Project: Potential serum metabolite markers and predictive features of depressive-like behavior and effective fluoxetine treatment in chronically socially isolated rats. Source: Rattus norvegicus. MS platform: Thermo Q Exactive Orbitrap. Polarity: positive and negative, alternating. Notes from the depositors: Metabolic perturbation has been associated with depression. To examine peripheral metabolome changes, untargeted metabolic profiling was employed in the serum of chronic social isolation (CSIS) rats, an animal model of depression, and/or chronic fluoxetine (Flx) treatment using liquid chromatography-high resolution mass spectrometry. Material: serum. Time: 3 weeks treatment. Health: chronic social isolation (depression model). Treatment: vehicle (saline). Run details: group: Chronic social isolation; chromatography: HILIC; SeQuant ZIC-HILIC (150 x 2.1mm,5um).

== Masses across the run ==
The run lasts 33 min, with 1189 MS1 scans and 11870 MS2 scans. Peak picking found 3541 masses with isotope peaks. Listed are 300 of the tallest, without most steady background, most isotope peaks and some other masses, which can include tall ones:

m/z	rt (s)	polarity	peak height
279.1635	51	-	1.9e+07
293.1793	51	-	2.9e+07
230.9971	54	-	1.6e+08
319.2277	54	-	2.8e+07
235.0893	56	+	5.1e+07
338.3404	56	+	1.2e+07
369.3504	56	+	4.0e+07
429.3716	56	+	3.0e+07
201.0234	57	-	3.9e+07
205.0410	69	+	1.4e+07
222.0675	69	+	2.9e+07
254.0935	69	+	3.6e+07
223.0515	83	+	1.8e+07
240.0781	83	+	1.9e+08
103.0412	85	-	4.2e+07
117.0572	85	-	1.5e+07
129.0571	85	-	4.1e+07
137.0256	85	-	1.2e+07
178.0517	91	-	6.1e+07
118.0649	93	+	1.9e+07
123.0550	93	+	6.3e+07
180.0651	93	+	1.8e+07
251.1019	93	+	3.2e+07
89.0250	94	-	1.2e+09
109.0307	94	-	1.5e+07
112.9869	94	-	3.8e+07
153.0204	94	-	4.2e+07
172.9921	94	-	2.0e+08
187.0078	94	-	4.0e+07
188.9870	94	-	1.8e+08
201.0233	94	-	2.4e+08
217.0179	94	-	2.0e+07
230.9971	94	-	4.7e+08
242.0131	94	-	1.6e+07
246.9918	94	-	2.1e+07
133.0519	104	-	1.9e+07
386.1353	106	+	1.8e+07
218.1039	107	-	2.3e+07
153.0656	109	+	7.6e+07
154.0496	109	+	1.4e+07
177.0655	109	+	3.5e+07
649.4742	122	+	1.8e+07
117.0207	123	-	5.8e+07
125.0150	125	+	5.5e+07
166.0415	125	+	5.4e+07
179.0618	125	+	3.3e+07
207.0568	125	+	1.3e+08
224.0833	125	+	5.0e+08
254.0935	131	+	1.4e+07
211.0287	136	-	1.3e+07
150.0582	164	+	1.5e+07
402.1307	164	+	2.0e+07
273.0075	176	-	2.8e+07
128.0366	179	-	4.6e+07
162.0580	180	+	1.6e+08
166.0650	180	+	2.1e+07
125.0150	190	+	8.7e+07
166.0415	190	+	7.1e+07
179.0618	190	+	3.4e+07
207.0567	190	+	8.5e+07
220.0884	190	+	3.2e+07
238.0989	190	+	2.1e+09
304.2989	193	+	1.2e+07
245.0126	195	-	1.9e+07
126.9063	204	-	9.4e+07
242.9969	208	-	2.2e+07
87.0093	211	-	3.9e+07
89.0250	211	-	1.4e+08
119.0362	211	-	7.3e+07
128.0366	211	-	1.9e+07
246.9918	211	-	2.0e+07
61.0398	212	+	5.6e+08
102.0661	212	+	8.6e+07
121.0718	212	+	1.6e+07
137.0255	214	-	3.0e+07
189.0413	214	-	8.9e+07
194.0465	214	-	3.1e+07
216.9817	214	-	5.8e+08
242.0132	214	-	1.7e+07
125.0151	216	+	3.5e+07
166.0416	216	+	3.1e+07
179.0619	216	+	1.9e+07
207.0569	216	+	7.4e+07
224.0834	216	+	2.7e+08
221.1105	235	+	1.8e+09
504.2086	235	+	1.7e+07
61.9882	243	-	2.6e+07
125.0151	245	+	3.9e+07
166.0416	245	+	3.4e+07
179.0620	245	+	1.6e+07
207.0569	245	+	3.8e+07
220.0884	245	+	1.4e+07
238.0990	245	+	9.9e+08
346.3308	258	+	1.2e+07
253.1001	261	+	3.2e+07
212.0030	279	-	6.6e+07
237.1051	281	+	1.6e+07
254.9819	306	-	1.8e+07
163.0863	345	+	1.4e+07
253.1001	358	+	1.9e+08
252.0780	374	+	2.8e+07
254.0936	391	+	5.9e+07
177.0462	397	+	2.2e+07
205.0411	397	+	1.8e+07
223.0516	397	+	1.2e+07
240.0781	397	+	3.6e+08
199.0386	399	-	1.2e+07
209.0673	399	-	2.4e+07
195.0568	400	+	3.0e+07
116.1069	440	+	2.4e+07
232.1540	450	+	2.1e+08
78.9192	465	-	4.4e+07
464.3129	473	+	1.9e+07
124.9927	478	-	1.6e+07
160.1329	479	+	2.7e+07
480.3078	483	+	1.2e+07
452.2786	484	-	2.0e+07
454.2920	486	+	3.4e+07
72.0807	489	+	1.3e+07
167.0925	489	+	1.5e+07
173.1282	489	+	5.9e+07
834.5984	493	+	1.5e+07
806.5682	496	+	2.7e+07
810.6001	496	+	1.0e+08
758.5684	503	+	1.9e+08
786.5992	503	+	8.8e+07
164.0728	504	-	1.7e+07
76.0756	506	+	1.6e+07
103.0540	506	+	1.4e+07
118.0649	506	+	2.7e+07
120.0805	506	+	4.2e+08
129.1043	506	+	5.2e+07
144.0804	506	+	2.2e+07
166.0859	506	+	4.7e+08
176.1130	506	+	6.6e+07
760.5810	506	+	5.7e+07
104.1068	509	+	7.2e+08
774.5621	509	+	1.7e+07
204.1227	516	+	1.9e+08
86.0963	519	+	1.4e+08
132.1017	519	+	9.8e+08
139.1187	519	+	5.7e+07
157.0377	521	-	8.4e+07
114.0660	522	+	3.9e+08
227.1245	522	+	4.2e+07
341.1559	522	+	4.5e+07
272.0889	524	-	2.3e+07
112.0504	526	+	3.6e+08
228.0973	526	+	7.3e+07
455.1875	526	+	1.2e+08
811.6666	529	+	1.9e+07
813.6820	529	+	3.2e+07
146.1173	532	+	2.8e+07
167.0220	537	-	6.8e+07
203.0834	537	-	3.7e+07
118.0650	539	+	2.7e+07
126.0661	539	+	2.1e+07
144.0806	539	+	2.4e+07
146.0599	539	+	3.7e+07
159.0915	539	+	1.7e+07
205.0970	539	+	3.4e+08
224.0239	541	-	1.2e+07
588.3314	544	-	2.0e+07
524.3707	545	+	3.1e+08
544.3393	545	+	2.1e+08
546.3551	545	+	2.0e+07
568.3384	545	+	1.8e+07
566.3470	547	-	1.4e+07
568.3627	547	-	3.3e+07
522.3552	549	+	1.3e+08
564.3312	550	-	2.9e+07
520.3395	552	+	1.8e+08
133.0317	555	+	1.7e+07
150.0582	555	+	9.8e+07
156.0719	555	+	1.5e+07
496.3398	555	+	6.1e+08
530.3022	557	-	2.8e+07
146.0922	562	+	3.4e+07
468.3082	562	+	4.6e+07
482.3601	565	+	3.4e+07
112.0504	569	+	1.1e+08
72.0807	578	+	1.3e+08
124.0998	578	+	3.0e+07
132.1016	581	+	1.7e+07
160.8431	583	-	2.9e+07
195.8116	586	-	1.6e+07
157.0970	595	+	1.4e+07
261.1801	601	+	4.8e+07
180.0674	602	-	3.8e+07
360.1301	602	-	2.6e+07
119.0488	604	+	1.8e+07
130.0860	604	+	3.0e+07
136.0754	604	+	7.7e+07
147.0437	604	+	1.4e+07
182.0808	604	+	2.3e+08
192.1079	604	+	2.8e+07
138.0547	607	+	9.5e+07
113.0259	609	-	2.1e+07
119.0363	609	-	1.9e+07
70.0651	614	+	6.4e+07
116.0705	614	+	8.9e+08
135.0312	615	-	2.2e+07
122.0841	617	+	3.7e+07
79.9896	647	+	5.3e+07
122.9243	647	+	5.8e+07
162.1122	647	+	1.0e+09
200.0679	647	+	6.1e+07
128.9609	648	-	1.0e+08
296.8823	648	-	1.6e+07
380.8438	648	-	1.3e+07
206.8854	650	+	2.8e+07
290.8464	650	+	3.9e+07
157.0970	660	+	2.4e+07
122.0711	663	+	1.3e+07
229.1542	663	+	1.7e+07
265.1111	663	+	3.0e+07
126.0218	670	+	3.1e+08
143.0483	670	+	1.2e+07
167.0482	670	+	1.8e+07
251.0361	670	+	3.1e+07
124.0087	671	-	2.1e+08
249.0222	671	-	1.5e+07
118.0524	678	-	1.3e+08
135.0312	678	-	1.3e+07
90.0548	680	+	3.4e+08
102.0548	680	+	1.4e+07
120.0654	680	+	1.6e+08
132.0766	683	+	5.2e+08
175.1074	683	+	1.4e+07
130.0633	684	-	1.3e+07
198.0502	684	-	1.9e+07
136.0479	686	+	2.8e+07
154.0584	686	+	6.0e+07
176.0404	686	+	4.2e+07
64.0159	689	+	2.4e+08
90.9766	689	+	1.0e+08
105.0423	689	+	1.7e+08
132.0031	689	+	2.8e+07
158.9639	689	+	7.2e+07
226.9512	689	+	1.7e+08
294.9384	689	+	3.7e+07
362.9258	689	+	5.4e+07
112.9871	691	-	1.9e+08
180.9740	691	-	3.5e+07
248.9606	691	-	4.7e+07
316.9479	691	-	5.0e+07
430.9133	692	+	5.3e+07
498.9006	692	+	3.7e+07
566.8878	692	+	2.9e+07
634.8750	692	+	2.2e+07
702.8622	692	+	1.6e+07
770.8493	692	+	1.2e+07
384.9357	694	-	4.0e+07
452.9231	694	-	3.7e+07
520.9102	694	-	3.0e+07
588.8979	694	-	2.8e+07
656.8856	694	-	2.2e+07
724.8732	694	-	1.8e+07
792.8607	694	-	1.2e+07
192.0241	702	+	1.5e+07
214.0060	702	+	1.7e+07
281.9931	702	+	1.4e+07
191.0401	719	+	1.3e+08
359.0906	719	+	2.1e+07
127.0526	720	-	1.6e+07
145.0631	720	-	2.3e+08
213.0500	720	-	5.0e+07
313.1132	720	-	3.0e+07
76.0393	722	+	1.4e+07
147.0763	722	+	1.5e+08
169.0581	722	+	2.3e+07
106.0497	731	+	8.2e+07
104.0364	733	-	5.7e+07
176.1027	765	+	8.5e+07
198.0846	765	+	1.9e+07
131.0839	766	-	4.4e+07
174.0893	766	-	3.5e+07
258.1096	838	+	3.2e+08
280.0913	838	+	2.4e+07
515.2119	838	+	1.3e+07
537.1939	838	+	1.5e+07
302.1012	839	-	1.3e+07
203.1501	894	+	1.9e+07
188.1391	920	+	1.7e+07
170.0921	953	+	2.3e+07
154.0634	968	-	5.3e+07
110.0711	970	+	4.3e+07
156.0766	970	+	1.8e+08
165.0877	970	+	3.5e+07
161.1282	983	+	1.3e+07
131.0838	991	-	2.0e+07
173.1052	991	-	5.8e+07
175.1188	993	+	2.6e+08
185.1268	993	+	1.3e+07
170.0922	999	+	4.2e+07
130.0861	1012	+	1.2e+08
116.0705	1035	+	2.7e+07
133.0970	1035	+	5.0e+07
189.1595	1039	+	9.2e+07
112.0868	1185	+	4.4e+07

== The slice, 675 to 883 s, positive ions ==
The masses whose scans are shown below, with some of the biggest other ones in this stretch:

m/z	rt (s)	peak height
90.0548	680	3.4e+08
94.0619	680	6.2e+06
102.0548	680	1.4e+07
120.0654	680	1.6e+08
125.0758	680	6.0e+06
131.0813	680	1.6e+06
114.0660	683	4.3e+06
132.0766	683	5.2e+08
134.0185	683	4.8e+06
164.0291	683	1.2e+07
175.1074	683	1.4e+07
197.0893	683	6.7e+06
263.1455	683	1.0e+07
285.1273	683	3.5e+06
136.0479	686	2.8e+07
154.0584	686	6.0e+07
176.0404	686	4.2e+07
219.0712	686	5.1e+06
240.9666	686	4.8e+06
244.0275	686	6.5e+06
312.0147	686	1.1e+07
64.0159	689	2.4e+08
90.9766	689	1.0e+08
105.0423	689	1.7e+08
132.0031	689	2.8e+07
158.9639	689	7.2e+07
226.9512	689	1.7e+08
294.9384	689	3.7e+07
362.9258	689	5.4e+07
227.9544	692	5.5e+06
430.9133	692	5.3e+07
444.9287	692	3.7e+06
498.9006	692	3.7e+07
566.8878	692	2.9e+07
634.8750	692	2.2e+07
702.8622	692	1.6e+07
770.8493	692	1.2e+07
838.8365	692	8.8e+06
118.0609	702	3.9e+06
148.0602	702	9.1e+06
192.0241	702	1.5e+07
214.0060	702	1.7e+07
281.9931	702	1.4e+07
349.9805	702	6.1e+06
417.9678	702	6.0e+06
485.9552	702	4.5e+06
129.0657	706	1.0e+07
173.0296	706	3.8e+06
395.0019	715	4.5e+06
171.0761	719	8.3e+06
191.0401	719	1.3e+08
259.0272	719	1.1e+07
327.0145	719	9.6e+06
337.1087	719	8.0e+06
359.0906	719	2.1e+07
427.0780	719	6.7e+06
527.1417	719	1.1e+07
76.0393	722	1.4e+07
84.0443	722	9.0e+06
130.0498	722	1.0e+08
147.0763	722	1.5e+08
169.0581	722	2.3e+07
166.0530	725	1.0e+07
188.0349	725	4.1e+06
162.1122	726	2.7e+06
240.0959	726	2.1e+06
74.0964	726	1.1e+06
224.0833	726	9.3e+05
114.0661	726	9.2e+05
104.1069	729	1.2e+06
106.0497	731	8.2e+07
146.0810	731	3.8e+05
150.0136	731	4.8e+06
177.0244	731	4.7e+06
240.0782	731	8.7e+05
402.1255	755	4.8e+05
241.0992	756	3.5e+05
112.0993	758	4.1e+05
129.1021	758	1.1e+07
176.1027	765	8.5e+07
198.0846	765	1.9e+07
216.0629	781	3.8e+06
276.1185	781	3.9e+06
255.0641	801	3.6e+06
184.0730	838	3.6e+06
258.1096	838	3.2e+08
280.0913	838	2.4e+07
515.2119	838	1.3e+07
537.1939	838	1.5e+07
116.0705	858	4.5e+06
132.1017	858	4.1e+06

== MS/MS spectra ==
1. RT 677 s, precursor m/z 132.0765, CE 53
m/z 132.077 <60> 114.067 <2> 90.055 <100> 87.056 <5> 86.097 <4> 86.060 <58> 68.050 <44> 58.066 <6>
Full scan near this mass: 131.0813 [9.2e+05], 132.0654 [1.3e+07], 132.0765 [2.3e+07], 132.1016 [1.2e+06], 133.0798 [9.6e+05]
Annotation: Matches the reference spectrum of Creatine. Formula C4H9N3O2, ion [M+H]+, structure CN(CC(=O)O)C(=N)N.
Peaks:
- 58.066 C3H8N+ (CH2N2O2 lost)
- 87.056 C3H7N2O+ (CH3NO lost)
- 90.055 C3H8NO2+ (CH2N2 lost)
- 114.067 C4H8N3O+ (H2O lost)
- 132.077 C4H10N3O2+ precursor

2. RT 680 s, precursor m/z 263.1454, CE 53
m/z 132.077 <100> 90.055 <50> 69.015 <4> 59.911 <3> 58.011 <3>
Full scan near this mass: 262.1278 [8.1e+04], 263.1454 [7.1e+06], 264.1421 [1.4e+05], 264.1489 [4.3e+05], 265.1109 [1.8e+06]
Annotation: Comes out with scan 1, and the two masses fit one molecule, C4H9N3O2, as [M+H]+ there and [2M+H]+ here. [2M+H]+ of C4H9N3O2, probably Creatine, CN(CC(=O)O)C(=N)N. (p = 0.81). Likely class: Carboxylic acids and derivatives. This ion alone may not settle the call.
Peaks:
- 90.055 C3H8NO2+
- 132.077 C4H10N3O2+

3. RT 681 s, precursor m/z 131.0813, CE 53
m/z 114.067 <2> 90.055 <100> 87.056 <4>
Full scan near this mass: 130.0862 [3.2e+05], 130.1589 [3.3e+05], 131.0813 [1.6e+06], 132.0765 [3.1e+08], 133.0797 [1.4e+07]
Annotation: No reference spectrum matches. Formula: undetermined.

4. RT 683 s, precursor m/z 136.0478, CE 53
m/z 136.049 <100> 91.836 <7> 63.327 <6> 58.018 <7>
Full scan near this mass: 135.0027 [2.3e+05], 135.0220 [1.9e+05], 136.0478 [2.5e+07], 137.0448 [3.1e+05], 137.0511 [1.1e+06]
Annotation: Ion formula C4H7N3NaO+; adduct and structure open. This ion alone may not settle the call.

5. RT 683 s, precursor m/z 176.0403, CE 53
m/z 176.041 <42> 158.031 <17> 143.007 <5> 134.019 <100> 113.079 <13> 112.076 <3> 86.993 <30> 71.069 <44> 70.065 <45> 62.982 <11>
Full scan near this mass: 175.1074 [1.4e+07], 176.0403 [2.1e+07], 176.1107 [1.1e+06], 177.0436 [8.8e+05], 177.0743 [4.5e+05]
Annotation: Comes out with scan 1, and the two masses fit one molecule, C4H9N3O2, as [M+H]+ there and [M+2Na-H]+ here. From this scan alone: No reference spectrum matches. Formula: undetermined. Mass differences fit H2O to 158.031.

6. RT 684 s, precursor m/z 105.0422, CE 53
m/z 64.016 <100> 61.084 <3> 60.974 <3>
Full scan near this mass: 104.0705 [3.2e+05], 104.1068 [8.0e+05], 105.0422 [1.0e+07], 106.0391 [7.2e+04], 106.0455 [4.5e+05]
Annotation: Best ion formula, uncertain: C4H6N2Na+. (p = 0.78).
Peaks:
- 64.016 C2H3NNa+ (C2H3N lost)

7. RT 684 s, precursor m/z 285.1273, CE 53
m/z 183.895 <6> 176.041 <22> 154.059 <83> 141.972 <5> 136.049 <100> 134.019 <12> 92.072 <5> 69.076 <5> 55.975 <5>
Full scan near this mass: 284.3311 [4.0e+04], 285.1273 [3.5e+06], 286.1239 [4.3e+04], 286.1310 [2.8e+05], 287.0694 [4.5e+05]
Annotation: Appears at about the same time as scan 1, and together they fit one molecule, C4H9N3O2, as [M+H]+ there and [2M+Na]+ here. That would make the ion C8H18N6NaO4+.
Peaks:
- 136.049 C4H7N3NaO+
- 154.059 C4H9N3NaO2+

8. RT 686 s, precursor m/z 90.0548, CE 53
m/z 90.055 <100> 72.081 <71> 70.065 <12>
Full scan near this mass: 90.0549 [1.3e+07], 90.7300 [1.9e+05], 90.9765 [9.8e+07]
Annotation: Ion formula C3H8NO2+; adduct and structure open.

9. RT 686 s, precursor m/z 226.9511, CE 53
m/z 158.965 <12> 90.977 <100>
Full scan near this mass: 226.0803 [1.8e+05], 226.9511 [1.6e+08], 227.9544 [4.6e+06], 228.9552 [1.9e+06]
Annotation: Likely salt cluster ion. A better scan would help confirm this. (p = 0.95)

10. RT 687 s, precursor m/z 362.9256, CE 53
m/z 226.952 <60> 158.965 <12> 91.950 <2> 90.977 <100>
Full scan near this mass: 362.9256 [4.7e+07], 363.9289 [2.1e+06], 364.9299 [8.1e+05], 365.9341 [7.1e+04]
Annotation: Likely salt cluster ion. (p = 0.80)

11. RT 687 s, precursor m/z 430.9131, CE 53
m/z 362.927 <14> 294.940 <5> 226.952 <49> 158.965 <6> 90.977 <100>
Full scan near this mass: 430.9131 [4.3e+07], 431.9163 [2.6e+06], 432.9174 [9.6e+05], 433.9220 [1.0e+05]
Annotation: Likely salt cluster ion. (p = 0.80)

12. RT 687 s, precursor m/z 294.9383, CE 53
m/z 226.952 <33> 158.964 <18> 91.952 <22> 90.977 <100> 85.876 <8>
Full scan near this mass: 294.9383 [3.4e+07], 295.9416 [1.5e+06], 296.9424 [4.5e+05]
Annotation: Likely salt cluster ion. (p = 0.80)

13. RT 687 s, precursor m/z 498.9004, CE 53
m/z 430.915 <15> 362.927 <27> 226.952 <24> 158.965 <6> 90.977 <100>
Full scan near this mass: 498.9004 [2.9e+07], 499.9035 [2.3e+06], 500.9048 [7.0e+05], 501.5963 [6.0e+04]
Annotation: Likely salt cluster ion. (p = 0.80)

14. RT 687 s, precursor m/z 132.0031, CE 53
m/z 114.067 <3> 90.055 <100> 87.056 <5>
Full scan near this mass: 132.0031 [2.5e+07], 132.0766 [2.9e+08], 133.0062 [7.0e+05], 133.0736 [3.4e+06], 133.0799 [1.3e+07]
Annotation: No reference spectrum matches. Formula: undetermined. The spectrum may be mixed.

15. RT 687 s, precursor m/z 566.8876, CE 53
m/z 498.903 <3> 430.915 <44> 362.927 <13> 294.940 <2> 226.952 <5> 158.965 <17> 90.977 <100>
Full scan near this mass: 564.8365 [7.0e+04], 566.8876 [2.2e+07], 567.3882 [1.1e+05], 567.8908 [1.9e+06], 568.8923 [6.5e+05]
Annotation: Likely salt cluster ion. (p = 0.80)

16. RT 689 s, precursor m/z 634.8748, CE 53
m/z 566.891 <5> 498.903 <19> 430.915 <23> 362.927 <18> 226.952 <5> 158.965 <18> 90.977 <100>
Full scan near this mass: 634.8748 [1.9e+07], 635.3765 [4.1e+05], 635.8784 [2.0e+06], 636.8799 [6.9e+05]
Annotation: Likely salt cluster ion. (p = 0.80)

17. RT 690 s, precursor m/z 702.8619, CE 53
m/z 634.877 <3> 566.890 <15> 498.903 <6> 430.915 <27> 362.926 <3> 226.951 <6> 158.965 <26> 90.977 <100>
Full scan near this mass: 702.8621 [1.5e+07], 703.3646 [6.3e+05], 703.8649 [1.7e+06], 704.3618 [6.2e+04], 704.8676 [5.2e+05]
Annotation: Likely salt cluster ion. (p = 0.89)

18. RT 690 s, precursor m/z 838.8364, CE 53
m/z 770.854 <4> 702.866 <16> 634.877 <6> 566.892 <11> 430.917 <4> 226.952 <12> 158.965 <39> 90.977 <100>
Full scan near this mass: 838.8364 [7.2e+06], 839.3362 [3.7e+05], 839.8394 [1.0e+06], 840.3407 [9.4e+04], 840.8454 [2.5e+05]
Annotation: Likely salt cluster ion. (p = 0.92)

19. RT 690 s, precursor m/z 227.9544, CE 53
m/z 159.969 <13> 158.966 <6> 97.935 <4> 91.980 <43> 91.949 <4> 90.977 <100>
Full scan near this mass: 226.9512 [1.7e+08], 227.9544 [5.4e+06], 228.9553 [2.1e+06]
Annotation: Likely inorganic or metal-containing ion. (p = 0.80)

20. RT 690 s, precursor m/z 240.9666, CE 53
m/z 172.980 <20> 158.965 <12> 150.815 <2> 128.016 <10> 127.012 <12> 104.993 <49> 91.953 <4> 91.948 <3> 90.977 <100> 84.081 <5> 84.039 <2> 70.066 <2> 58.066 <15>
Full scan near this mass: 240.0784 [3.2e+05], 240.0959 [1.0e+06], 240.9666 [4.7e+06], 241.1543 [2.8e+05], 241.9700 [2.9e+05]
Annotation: Probably not a sample metabolite as such: salt cluster ion, C4H3O4F3Na3+. (p = 0.97)

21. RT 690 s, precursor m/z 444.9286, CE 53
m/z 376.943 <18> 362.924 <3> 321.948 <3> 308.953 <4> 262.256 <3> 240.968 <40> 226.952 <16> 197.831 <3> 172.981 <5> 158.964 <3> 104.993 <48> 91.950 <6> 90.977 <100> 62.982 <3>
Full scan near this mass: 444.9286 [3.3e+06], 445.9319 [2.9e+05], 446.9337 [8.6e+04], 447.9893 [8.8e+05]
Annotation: Likely inorganic or metal-containing ion. (p = 0.80)

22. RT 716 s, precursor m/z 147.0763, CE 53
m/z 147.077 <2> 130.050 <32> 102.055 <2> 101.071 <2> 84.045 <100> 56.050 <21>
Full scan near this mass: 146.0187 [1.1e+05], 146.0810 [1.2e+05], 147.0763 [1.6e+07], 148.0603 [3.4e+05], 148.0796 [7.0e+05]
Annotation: [M+H]+, C5H10N2O3, NC(CCC(N)=O)C(=O)O, Glutamine [level 2].
Peaks:
- 56.050 C3H6N+ (C2H5NO3 lost)
- 84.045 C4H6NO+ (CH5NO2 lost)
- 101.071 C4H9N2O+ (CH2O2 lost)
- 102.055 C4H8NO2+ (CH3NO lost)
- 130.050 C5H8NO3+ (NH3 lost)
- 147.077 C5H11N2O3+ precursor

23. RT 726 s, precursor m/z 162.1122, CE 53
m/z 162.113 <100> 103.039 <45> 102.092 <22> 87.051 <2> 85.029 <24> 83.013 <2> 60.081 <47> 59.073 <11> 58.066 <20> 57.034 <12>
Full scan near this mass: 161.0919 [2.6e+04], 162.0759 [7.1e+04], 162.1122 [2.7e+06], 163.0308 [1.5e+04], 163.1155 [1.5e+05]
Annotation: Ion formula C7H16NO3+; adduct and structure open. (p = 1.00). Likely class: Organonitrogen compounds.
Peaks:
- 57.034 C3H5O+
- 58.066 C3H8N+
- 60.081 C3H10N+
- 83.013 C4H3O2+
- 85.029 C4H5O2+
- 102.092 C5H12NO+ (C2H4O2 lost)
- 103.039 C4H7O3+ (C3H9N lost)
- 162.113 C7H16NO3+ precursor

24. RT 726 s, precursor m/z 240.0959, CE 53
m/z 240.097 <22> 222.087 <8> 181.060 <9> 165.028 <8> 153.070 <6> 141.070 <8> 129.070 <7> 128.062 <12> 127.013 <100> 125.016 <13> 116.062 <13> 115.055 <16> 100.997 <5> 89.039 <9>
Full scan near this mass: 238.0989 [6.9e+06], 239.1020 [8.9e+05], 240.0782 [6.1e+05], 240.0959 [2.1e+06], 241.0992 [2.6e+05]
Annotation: Ion formula C13H17ClNO+; adduct and structure open. The selected precursor is its M+2 isotope peak.

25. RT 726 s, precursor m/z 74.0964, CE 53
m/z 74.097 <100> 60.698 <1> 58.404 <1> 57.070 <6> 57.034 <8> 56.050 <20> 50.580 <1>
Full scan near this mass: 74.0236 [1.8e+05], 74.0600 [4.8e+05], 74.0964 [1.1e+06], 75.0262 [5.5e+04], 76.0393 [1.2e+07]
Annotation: Best ion formula, uncertain: C4H12N+.

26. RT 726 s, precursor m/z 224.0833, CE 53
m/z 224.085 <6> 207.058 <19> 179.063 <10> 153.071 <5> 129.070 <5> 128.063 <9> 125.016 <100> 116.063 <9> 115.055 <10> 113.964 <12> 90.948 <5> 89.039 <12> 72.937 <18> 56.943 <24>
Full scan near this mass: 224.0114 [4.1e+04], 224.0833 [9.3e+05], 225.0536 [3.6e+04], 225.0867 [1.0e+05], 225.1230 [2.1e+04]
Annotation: Ion formula C12H15ClNO+; adduct and structure open. (p = 1.00). Likely class: Benzene and substituted derivatives.
Peaks:
- 89.039 C7H5+
- 115.055 C9H7+
- 125.016 C7H6Cl+ (C5H9NO lost)
- 129.070 C10H9+ (C2H6ClNO lost)
- 179.063 C11H12Cl+ (CH3NO lost)
- 207.058 C12H12ClO+ (NH3 lost)
- 224.085 C12H15ClNO+ precursor

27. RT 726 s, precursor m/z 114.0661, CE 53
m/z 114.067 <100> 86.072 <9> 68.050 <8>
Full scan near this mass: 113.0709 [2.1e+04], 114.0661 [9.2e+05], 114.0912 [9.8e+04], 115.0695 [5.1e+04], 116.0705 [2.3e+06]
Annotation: Likely formula C4H7N3O ([M+H]+, ion C4H8N3O+). A better scan would help confirm this. (p = 0.71).
Chance of each structure for C4H7N3O [M+H]+:
- Creatinine, CN1CC(=O)NC1=N, p=25%
- other, p=75%
Peaks:
- 86.072 C3H8N3+ (CO lost)
- 114.067 C4H8N3O+ precursor

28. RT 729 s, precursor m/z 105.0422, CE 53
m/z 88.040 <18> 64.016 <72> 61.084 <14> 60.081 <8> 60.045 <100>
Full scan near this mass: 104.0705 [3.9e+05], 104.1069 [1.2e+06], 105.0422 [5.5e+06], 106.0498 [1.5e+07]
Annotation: Ion formula C4H6N2Na+; adduct and structure open. This ion alone may not settle the call. Much of the strong signal is not assigned to this ion.

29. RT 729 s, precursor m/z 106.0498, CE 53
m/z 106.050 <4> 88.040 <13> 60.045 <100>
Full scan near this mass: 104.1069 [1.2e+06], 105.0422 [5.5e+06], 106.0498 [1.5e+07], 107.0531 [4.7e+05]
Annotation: C3H7NO3, seen as [M+H]+; assigned to SERINE, NC(CO)C(=O)O. (p = 0.92).
Chance of each structure for C3H7NO3 [M+H]+:
- SERINE, NC(CO)C(=O)O, p=92%
- other, p=8%
Peaks:
- 60.045 C2H6NO+ (CH2O2 lost)
- 88.040 C3H6NO2+ (H2O lost)
- 106.050 C3H8NO3+ precursor

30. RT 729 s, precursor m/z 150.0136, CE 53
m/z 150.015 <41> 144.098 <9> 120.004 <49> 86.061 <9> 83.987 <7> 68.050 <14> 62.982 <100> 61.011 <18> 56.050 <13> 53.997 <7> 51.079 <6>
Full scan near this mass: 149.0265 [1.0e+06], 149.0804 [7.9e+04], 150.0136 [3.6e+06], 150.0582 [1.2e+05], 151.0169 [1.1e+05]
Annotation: Appears at about the same time as scan 29, and the two masses fit one molecule, C3H7NO3, as [M+H]+ there and [M+2Na-H]+ here. Without that clue: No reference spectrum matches. Formula: undetermined. Mass differences fit CH2O to 120.004.

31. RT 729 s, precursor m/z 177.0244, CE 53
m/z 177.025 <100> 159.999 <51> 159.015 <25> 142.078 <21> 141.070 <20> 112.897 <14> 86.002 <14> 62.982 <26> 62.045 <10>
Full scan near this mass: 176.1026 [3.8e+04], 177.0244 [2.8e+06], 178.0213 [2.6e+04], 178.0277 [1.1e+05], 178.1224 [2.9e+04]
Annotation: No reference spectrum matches. Formula: undetermined. Mass differences fit NH3 to 159.999, H2O to 159.015.

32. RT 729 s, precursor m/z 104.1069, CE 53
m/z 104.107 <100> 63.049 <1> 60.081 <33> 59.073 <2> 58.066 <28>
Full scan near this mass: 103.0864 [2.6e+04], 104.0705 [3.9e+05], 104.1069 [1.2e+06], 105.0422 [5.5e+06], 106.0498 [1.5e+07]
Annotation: Tentatively Choline, C[N+](C)(C)CCO (C5H14NO, [M]+). (p = 0.67). Likely class: Organonitrogen compounds.
Chance of each structure for C5H14NO [M]+:
- Choline, C[N+](C)(C)CCO, p=67%
- other, p=33%
Peaks:
- 58.066 C3H8N+ (C2H6O lost)
- 60.081 C3H10N+ (C2H4O lost)
- 104.107 C5H14NO+ precursor

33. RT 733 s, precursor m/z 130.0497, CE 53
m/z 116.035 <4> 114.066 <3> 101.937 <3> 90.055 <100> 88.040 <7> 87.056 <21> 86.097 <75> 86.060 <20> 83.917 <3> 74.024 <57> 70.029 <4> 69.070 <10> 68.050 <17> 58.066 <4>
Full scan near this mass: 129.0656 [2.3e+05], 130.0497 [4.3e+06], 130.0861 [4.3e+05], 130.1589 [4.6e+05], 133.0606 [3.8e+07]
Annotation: This mass peaks at the same time as that of scan 22, and the two masses fit one molecule, C5H10N2O3, as [M+H]+ there and [M+H-NH3]+ here. That would make the ion C5H8NO3+.
Peaks:
- 68.050 C4H6N+ (CH2O3 lost)
- 70.029 C3H4NO+ (C2H4O2 lost)
- 74.024 C2H4NO2+ (C3H4O lost)
- 86.060 C4H8NO+ (CO2 lost)
- 88.040 C3H6NO2+ (C2H2O lost)
- 116.035 C4H6NO3+ (CH2 lost)

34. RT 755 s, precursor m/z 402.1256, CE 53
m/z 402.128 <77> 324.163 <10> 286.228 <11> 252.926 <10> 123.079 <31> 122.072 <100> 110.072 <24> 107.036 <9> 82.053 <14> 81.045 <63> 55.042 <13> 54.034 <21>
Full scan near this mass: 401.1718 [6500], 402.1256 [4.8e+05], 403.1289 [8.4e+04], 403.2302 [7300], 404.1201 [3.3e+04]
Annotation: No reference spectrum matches. Formula: undetermined.

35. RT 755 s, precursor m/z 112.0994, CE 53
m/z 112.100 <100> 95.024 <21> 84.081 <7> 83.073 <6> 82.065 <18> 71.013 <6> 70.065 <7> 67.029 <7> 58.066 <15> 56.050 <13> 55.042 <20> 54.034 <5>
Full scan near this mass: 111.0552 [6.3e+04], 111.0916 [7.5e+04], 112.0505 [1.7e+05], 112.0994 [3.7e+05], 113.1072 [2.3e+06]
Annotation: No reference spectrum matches. Formula: undetermined.

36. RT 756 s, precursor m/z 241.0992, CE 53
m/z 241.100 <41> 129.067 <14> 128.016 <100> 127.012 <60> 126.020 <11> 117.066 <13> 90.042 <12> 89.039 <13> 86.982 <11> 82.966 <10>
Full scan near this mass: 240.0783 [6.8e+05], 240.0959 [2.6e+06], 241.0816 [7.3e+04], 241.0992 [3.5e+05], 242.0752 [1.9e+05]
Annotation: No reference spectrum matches. Formula: undetermined.

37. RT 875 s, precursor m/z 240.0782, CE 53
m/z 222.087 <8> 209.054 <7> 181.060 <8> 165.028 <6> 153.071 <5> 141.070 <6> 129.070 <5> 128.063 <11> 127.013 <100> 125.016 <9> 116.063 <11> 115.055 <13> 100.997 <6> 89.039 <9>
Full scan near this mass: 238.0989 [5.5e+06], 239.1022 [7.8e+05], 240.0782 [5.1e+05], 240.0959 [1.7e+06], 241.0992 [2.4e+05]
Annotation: Best ion formula, uncertain: C12H15ClNO2+. The call may need more than this one scan. Much of the strong signal is not assigned to this ion. The spectrum may be mixed.

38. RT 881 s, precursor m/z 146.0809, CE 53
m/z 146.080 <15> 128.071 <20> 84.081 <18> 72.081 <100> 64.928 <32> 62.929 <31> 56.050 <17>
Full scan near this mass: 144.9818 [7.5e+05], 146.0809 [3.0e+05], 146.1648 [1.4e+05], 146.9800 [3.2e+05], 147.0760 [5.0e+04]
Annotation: Likely formula C6H11NO3 ([M+H]+, ion C6H12NO3+). (p = 0.81). Likely class: Carboxylic acids and derivatives.
Peaks:
- 56.050 C3H6N+ (C3H6O3 lost)
- 72.081 C4H10N+ (C2H2O3 lost)
- 84.081 C5H10N+ (CH2O3 lost)
- 128.071 C6H10NO2+ (H2O lost)
- 146.080 C6H12NO3+ precursor

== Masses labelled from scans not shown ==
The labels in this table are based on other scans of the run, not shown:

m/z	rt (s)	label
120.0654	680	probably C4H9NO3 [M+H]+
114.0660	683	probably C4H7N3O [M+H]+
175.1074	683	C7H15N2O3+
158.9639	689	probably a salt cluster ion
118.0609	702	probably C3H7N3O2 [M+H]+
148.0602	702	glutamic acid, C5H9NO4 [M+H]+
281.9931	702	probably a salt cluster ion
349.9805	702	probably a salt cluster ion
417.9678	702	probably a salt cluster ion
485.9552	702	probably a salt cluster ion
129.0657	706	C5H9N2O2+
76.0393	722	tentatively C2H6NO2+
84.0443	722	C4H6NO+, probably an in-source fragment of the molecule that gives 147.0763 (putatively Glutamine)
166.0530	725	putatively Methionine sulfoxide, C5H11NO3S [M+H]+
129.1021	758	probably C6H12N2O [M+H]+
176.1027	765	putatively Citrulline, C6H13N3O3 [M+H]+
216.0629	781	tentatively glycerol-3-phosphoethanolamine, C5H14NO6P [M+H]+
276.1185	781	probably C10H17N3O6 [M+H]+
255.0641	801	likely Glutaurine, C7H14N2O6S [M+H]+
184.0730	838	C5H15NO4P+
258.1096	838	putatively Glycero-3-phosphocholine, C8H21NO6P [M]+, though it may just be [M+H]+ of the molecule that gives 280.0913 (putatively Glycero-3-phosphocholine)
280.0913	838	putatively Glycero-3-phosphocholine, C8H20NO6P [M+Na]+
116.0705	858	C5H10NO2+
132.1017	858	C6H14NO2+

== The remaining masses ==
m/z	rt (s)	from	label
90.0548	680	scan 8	probably C3H8NO2+
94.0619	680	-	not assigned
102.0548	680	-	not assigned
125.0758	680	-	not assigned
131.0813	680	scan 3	not assigned
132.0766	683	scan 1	putatively Creatine, C4H9N3O2 [M+H]+
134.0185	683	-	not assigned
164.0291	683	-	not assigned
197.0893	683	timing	probably [M+Na]+ of the molecule that gives 175.1074 (C7H14N2O3)
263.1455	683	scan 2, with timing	probably [2M+H]+ of the molecule that gives 132.0766 (putatively Creatine)
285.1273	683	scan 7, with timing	probably [2M+Na]+ of the molecule that gives 132.0766 (putatively Creatine)
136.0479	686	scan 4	probably C4H7N3NaO+
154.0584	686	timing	probably [M+Na]+ of the molecule that gives 132.0766 (putatively Creatine)
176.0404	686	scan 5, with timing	probably [M+2Na-H]+ of the molecule that gives 132.0766 (putatively Creatine)
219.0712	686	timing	probably [M+2Na-H]+ of the molecule that gives 175.1074 (C7H14N2O3)
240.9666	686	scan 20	probably a salt cluster ion
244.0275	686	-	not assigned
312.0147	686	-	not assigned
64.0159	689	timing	probably an in-source fragment of the molecule that gives 105.0423 (tentatively C4H6N2Na+)
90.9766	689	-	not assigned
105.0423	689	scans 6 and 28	tentatively C4H6N2Na+
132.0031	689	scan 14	not assigned
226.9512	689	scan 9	probably a salt cluster ion
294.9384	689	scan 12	probably a salt cluster ion
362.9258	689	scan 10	probably a salt cluster ion
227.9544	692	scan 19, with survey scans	probably an isotope peak of 226.9512
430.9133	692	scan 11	probably a salt cluster ion
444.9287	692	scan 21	probably an inorganic or metal-containing ion
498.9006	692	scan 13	probably a salt cluster ion
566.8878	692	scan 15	probably a salt cluster ion
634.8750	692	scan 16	probably a salt cluster ion
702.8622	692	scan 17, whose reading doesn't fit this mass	not assigned
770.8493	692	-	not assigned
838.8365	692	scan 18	probably a salt cluster ion
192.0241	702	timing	probably [M+2Na-H]+ of the molecule that gives 148.0602 (glutamic acid)
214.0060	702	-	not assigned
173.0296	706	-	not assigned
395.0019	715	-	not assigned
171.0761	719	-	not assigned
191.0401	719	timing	probably [M+2Na-H]+ of the molecule that gives 147.0763 (putatively Glutamine)
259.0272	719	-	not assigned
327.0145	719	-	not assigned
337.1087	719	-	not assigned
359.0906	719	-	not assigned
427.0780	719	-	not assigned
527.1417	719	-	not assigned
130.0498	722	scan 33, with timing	probably [M+H-NH3]+ of the molecule that gives 147.0763 (putatively Glutamine)
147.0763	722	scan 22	putatively Glutamine, C5H10N2O3 [M+H]+
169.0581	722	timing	probably [M+Na]+ of the molecule that gives 147.0763 (putatively Glutamine)
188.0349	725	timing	probably [M+Na]+ of the molecule that gives 166.0530 (putatively Methionine sulfoxide)
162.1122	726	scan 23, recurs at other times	C7H16NO3+ (perhaps background, or a peak's tail)
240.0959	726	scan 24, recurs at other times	perhaps an isotope peak of C13H17ClNO+ (perhaps background, or a peak's tail)
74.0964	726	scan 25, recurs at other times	tentatively C4H12N+ (perhaps background, or a peak's tail)
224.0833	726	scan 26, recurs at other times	C12H15ClNO+ (perhaps background, or a peak's tail)
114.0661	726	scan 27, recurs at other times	probably C4H7N3O [M+H]+ (perhaps background, or a peak's tail)
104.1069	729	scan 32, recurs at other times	tentatively Choline, C5H14NO [M]+ (perhaps background, or a peak's tail)
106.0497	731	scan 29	SERINE, C3H7NO3 [M+H]+
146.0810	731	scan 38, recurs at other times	probably C6H11NO3 [M+H]+ (perhaps background, or a peak's tail)
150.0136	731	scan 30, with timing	probably [M+2Na-H]+ of the molecule that gives 106.0497 (SERINE)
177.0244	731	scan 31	not assigned
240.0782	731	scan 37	tentatively C12H15ClNO2+ (the spectrum may be mixed)
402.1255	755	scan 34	not assigned
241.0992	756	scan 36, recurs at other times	not assigned (perhaps background, or a peak's tail)
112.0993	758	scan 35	not assigned
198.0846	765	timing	probably [M+Na]+ of the molecule that gives 176.1027 (putatively Citrulline)
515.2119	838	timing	probably [2M+H]+ of the molecule that gives 280.0913 (putatively Glycero-3-phosphocholine)
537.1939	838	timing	probably [2M+Na]+ of the molecule that gives 280.0913 (putatively Glycero-3-phosphocholine)

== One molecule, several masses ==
- At 683 s, 5 masses probably come from one molecule, putatively Creatine (C4H9N3O2): 132.0766 [M+H]+, 154.0584 [M+Na]+, 176.0404 [M+2Na-H]+, 263.1455 [2M+H]+ and 285.1273 [2M+Na]+.
- At 683 s, 3 masses probably come from one molecule, C7H14N2O3: 175.1074 [M+H]+, 197.0893 [M+Na]+ and 219.0712 [M+2Na-H]+.
- At 702 s, 2 masses probably come from one molecule, glutamic acid (C5H9NO4): 148.0602 [M+H]+ and 192.0241 [M+2Na-H]+.
- At 722 s, 5 masses probably come from one molecule, putatively Glutamine (C5H10N2O3): 147.0763 [M+H]+, 169.0581 [M+Na]+, 191.0401 [M+2Na-H]+, 130.0498 [M+H-NH3]+ and 84.0443 fragment.
- At 725 s, 2 masses probably come from one molecule, putatively Methionine sulfoxide (C5H11NO3S): 166.0530 [M+H]+ and 188.0349 [M+Na]+.
- At 731 s, 2 masses probably come from one molecule, SERINE (C3H7NO3): 106.0497 [M+H]+ and 150.0136 [M+2Na-H]+.
- At 765 s, 2 masses probably come from one molecule, putatively Citrulline (C6H13N3O3): 176.1027 [M+H]+ and 198.0846 [M+Na]+.
- At 838 s, 3 masses probably come from one molecule, putatively Glycero-3-phosphocholine (C8H20NO6P): 280.0913 [M+Na]+, 515.2119 [2M+H]+ and 537.1939 [2M+Na]+.